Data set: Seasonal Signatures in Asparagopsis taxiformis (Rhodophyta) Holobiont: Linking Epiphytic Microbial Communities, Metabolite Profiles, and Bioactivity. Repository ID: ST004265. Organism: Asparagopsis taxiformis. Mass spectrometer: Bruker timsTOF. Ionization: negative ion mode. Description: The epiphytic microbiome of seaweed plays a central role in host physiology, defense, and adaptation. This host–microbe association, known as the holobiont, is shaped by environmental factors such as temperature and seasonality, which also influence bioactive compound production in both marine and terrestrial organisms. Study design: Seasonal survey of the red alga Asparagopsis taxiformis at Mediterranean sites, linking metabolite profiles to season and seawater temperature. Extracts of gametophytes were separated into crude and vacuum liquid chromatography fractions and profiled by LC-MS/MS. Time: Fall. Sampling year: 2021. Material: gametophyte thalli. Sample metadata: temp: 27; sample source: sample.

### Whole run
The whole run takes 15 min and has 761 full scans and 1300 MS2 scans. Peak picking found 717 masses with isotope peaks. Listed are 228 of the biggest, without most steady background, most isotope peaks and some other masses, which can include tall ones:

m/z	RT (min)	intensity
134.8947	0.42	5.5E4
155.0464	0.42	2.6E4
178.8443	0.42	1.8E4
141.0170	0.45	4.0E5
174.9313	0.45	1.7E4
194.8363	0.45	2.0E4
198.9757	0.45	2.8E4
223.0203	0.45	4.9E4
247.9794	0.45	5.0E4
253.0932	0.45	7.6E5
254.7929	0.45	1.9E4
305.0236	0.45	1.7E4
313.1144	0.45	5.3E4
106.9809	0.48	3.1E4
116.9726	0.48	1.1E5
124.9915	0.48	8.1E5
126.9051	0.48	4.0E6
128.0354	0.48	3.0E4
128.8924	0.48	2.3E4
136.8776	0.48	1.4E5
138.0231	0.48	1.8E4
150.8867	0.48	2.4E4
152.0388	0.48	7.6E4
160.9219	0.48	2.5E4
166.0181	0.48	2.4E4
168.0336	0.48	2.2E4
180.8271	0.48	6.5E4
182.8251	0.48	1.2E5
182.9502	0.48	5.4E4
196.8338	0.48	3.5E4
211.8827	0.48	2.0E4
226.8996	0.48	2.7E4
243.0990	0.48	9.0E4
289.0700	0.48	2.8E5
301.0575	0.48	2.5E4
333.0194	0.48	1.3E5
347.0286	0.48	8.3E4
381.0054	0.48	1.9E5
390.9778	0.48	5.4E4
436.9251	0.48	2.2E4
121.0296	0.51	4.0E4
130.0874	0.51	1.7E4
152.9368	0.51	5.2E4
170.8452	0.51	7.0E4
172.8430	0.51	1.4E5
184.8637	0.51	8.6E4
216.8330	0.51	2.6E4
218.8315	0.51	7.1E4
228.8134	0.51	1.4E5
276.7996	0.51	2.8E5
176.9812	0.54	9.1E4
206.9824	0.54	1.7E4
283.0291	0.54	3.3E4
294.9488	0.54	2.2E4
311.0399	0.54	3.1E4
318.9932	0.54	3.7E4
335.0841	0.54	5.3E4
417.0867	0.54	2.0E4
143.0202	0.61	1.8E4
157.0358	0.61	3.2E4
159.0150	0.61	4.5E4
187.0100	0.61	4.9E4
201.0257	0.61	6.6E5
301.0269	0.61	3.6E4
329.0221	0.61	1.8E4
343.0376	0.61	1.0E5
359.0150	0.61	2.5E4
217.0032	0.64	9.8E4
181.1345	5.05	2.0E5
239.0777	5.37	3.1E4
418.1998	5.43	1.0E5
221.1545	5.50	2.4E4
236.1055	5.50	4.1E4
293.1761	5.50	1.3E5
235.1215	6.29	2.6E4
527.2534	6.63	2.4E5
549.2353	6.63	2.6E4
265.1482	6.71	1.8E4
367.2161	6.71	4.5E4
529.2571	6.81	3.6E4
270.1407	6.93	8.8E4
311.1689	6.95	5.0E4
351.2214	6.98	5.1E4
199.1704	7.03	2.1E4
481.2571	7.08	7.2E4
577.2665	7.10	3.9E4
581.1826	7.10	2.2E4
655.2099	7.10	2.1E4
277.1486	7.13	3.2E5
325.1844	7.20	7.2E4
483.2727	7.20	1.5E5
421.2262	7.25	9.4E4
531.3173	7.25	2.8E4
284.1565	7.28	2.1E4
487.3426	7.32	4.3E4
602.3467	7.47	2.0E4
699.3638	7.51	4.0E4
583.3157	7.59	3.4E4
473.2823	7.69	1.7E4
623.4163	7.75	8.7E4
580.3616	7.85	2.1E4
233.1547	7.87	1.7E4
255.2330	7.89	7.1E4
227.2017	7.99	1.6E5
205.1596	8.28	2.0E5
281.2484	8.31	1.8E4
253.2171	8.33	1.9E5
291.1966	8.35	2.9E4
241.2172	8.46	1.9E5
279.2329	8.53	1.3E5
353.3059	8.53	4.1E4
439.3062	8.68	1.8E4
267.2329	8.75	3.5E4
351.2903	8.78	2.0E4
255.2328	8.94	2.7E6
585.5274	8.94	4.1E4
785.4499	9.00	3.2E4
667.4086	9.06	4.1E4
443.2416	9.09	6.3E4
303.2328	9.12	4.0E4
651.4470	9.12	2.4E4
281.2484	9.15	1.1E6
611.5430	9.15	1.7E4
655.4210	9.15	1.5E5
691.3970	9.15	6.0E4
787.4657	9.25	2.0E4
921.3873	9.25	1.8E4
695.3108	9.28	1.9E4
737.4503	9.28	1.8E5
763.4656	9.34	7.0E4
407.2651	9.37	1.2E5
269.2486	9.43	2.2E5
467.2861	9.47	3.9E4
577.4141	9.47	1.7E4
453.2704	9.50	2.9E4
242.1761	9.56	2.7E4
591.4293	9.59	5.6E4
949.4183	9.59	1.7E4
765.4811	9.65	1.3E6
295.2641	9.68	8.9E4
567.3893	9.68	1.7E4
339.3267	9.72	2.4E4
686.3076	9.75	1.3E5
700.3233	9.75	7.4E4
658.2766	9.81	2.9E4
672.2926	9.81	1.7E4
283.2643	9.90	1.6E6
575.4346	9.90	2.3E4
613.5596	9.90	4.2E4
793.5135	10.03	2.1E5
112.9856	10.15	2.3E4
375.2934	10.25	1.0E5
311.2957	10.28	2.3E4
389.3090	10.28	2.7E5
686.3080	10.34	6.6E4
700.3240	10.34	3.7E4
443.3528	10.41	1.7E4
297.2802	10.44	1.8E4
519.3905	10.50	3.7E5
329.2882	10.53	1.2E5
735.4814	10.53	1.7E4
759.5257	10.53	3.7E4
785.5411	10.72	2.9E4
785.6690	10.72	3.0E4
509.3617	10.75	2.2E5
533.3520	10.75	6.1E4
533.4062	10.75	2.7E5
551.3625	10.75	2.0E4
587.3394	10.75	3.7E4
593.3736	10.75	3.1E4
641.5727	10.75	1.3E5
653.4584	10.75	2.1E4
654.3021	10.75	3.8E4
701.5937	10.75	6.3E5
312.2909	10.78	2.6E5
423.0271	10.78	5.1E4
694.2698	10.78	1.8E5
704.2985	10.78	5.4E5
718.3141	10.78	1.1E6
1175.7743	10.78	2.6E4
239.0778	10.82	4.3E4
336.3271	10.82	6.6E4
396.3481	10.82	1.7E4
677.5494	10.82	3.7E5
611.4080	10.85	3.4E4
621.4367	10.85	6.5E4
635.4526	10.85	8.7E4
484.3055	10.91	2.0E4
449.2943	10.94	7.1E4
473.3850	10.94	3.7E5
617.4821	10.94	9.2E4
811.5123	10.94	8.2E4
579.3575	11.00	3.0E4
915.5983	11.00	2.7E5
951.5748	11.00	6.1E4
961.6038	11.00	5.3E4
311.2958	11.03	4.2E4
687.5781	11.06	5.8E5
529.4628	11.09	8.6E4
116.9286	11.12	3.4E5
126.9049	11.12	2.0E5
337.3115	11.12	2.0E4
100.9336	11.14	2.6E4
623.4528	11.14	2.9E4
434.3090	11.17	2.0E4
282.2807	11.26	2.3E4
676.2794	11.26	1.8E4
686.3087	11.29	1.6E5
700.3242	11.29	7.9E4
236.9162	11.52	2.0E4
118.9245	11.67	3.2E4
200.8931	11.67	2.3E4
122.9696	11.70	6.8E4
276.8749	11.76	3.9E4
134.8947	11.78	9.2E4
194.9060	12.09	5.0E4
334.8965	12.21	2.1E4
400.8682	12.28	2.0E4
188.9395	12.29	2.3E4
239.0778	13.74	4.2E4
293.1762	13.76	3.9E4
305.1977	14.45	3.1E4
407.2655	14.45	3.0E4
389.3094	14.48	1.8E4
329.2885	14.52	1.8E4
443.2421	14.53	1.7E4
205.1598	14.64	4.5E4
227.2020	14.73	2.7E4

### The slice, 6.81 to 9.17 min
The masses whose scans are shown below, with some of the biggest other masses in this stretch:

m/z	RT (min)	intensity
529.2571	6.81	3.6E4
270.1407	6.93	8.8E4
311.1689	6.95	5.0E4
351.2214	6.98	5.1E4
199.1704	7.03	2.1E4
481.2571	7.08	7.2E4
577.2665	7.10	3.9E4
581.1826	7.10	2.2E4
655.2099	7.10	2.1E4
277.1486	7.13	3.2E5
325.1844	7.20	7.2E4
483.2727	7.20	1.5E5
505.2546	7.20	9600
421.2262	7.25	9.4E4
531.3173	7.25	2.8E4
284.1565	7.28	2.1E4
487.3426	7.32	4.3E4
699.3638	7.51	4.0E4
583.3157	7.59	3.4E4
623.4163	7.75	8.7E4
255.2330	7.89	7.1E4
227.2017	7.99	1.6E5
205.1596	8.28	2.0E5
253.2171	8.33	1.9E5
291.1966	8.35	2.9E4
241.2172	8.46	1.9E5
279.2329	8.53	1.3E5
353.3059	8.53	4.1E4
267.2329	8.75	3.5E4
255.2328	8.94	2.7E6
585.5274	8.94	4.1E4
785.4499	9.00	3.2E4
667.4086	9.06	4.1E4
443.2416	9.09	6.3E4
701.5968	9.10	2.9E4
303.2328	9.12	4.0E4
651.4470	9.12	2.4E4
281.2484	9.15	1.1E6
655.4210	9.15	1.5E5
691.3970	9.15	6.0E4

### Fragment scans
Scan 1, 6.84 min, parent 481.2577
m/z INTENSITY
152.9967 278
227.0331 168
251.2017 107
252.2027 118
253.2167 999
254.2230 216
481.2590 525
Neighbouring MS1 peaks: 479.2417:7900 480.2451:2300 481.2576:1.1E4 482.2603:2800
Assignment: Level 3: LPG 16:1 | C22H43O9P | [M-H]-.
Peak assignments:
- 481.2590 precursor
- 253.2167 C16H29O2-
- 251.2017 C16H27O2-
- 227.0331 C6H12O7P-
- 152.9967 C3H6O5P-

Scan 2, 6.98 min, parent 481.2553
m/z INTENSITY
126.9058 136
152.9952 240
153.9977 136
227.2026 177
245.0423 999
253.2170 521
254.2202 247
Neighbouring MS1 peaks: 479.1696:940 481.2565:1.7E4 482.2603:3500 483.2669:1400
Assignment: [M-H]- of LPG 16:1, C22H43O9P (rule-based lipid annotation).
Peak assignments:
- 253.2170 C16H29O2-
- 245.0423 C6H14O8P-
- 227.2026 C14H27O2-
- 152.9952 C3H6O5P-

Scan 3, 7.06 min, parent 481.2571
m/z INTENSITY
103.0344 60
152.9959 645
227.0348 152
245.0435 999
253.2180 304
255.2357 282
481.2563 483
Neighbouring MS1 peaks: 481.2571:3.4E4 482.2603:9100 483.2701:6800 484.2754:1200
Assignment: Level 3: LPG 16:1 | C22H43O9P | [M-H]-. Double-bond position and branching are not determined.
Peak assignments:
- 481.2563 precursor
- 253.2180 C16H29O2-
- 245.0435 C6H14O8P-
- 152.9959 C3H6O5P-

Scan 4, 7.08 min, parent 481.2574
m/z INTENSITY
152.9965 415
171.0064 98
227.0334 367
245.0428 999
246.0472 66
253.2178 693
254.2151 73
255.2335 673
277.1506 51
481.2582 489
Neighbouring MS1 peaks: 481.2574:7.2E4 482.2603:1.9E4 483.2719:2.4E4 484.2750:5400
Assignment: LPG 16:1, C22H43O9P, [M-H]-; lysophosphatidylglycerol by its class-specific fragments.
Peak assignments:
- 481.2582 precursor
- 255.2335 C16H31O2-
- 253.2178 C16H29O2-
- 245.0428 C6H14O8P-
- 227.0334 C6H12O7P-
- 171.0064 C3H8O6P-
- 152.9965 C3H6O5P-

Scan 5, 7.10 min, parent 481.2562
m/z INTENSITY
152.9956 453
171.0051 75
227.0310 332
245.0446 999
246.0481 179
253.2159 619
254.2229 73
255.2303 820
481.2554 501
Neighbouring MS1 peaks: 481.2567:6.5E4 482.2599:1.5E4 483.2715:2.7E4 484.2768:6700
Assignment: Lipid: LPG 16:1 (C22H43O9P, [M-H]-).
Peak assignments:
- 481.2554 precursor
- 152.9956 C3H6O5P-

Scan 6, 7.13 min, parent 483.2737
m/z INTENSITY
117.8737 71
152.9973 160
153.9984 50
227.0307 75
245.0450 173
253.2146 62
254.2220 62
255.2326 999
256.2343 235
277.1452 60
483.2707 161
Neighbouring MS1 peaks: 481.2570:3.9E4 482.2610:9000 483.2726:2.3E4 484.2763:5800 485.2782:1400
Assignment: Lipid: LPG 16:0 (C22H45O9P, [M-H]-).
Peak assignments:
- 483.2707 precursor
- 255.2326 C16H31O2-

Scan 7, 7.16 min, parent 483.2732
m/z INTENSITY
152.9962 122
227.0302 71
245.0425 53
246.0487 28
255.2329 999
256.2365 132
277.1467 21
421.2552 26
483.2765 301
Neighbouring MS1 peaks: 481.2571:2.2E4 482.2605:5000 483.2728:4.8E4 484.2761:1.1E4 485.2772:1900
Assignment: Lipid: LPG 16:0 (C22H45O9P, [M-H]-).
Peak assignments:
- 483.2765 precursor
- 255.2329 C16H31O2-
- 245.0425 C6H14O8P-
- 152.9962 C3H6O5P-

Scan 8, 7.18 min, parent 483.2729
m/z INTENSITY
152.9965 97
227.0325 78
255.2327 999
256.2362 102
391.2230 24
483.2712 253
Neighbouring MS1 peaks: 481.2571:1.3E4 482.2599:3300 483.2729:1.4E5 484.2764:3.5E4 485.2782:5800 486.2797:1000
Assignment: Lipid: LPG 16:0 (C22H45O9P, [M-H]-). Branching and the place of the chain on the backbone are not determined.
Peak assignments:
- 483.2712 precursor
- 255.2327 C16H31O2-
- 227.0325 C6H12O7P-
- 152.9965 C3H6O5P-

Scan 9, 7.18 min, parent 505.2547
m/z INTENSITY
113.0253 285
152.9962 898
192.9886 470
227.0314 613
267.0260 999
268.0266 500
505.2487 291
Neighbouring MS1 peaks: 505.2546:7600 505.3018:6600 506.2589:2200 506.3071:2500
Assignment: Comes out with scan 6, and the two masses fit one molecule, C22H45O9P, as [M-H]- there and [M+Na-2H]- here. [M+Na-2H]- of LPG 16:0, C22H45O9P. This ion alone may not settle the call. (p = 0.93).
Peak assignments:
- 267.0260 C6H13NaO8P-
- 192.9886 C3H7NaO6P-
- 113.0253 C5H5O3-

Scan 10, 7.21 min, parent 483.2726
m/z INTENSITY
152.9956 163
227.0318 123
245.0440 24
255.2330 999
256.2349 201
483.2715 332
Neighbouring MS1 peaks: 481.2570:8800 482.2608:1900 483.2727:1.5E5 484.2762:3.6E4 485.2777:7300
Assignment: [M-H]- of LPG 16:0, C22H45O9P (rule-based lipid annotation).
Peak assignments:
- 483.2715 precursor
- 255.2330 C16H31O2-
- 227.0318 C6H12O7P-
- 152.9956 C3H6O5P-

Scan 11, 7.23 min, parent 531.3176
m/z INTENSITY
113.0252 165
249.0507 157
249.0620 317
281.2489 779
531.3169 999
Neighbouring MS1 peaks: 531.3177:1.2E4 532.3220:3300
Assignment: Ion formula C27H47O10-; adduct and structure open. (p = 0.96).
Peak assignments:
- 531.3169 precursor
- 281.2489 C18H33O2-
- 249.0620 C9H13O8-
- 113.0252 C5H5O3-

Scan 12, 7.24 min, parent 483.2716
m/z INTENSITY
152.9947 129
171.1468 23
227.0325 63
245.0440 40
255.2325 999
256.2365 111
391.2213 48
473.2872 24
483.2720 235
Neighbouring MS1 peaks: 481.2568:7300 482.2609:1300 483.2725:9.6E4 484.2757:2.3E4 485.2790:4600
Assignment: Fragments are those of a lysophosphatidylglycerol. Mass fits LPG 16:0, C22H45O9P, as [M-H]-.
Peak assignments:
- 483.2720 precursor
- 255.2325 C16H31O2-
- 227.0325 C6H12O7P-

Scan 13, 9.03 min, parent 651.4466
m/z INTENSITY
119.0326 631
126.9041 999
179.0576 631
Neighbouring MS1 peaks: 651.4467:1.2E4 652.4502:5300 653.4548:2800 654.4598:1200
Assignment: Best ion formula, uncertain: C37H63O9-. A better scan would help confirm this. Much of the strong signal is not assigned to this ion.

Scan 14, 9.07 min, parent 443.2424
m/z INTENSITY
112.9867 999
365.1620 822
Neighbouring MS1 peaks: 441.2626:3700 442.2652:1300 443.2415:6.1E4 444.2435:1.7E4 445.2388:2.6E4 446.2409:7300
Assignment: Ion formula C26H35O6-; adduct and structure open. A better scan would help confirm this.

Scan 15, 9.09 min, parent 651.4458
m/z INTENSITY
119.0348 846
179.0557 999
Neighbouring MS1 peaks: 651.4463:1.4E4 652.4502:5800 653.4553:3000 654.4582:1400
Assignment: Best ion formula, uncertain: C37H63O9-. A better scan would help confirm this. (p = 0.74).
Peak assignments:
- 179.0557 C6H11O6-
- 119.0348 C4H7O4-

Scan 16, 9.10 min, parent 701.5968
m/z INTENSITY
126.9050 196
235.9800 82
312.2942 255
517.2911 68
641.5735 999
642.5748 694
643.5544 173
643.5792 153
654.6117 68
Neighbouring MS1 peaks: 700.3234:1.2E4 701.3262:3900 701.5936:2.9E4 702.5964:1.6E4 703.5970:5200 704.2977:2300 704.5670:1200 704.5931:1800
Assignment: Formula candidates: C40H82N2O5P- 0.23. Losses from the precursor: C2H4O2 to 641.5735.

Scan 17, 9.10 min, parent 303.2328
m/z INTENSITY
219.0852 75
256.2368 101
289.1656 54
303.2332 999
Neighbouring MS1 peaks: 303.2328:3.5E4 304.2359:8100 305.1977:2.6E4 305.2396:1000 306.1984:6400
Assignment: Best ion formula, uncertain: C20H31O2-. A better scan would help confirm this.

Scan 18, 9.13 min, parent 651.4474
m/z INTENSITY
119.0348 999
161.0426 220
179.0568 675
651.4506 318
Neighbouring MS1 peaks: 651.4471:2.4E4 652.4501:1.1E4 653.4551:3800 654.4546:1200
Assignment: Best ion formula, uncertain: C37H63O9-. A better scan would help confirm this. (p = 0.74).
Peak assignments:
- 651.4506 precursor
- 179.0568 C6H11O6-
- 119.0348 C4H7O4-

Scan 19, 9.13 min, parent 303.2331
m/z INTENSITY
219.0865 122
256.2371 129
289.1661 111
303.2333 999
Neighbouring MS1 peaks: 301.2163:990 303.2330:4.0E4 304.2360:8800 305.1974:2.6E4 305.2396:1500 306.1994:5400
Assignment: Best ion formula, uncertain: C20H31O2-. A better scan would help confirm this.

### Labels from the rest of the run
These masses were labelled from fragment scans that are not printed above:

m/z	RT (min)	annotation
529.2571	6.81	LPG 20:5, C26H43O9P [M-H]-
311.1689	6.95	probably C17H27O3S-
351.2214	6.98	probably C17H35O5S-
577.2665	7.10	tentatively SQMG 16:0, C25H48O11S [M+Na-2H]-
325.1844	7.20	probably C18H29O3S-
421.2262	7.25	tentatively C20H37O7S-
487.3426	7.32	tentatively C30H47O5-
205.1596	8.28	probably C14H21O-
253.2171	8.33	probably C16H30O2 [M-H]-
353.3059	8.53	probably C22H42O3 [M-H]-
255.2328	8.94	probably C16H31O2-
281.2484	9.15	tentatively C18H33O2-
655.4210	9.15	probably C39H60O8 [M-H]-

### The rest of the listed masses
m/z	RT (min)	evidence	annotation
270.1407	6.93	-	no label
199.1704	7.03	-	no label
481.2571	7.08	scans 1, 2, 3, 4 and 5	LPG 16:1, C22H43O9P [M-H]-
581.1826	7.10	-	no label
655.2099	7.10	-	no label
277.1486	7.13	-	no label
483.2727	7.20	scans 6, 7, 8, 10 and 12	LPG 16:0, C22H45O9P [M-H]-
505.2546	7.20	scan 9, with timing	probably [M+Na-2H]- of the molecule that gives 483.2727 (LPG 16:0)
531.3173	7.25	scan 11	C27H47O10-
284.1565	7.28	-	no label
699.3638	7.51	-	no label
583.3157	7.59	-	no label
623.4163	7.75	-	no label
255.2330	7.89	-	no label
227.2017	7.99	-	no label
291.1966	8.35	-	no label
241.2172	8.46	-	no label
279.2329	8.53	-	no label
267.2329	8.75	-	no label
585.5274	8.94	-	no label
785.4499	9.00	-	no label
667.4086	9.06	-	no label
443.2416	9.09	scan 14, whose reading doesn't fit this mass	no label
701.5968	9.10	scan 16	no label
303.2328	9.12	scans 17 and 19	tentatively C20H31O2-
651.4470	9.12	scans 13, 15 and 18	tentatively C37H63O9- (the spectrum may be mixed)
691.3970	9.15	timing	probably [M+Cl]- of the molecule that gives 655.4210 (C39H60O8)

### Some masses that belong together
- At 7.20 min, 2 masses probably come from one molecule, LPG 16:0 (C22H45O9P): 483.2727 [M-H]- and 505.2546 [M+Na-2H]-.
- At 9.15 min, 2 masses probably come from one molecule, C39H60O8: 655.4210 [M-H]- and 691.3970 [M+Cl]-.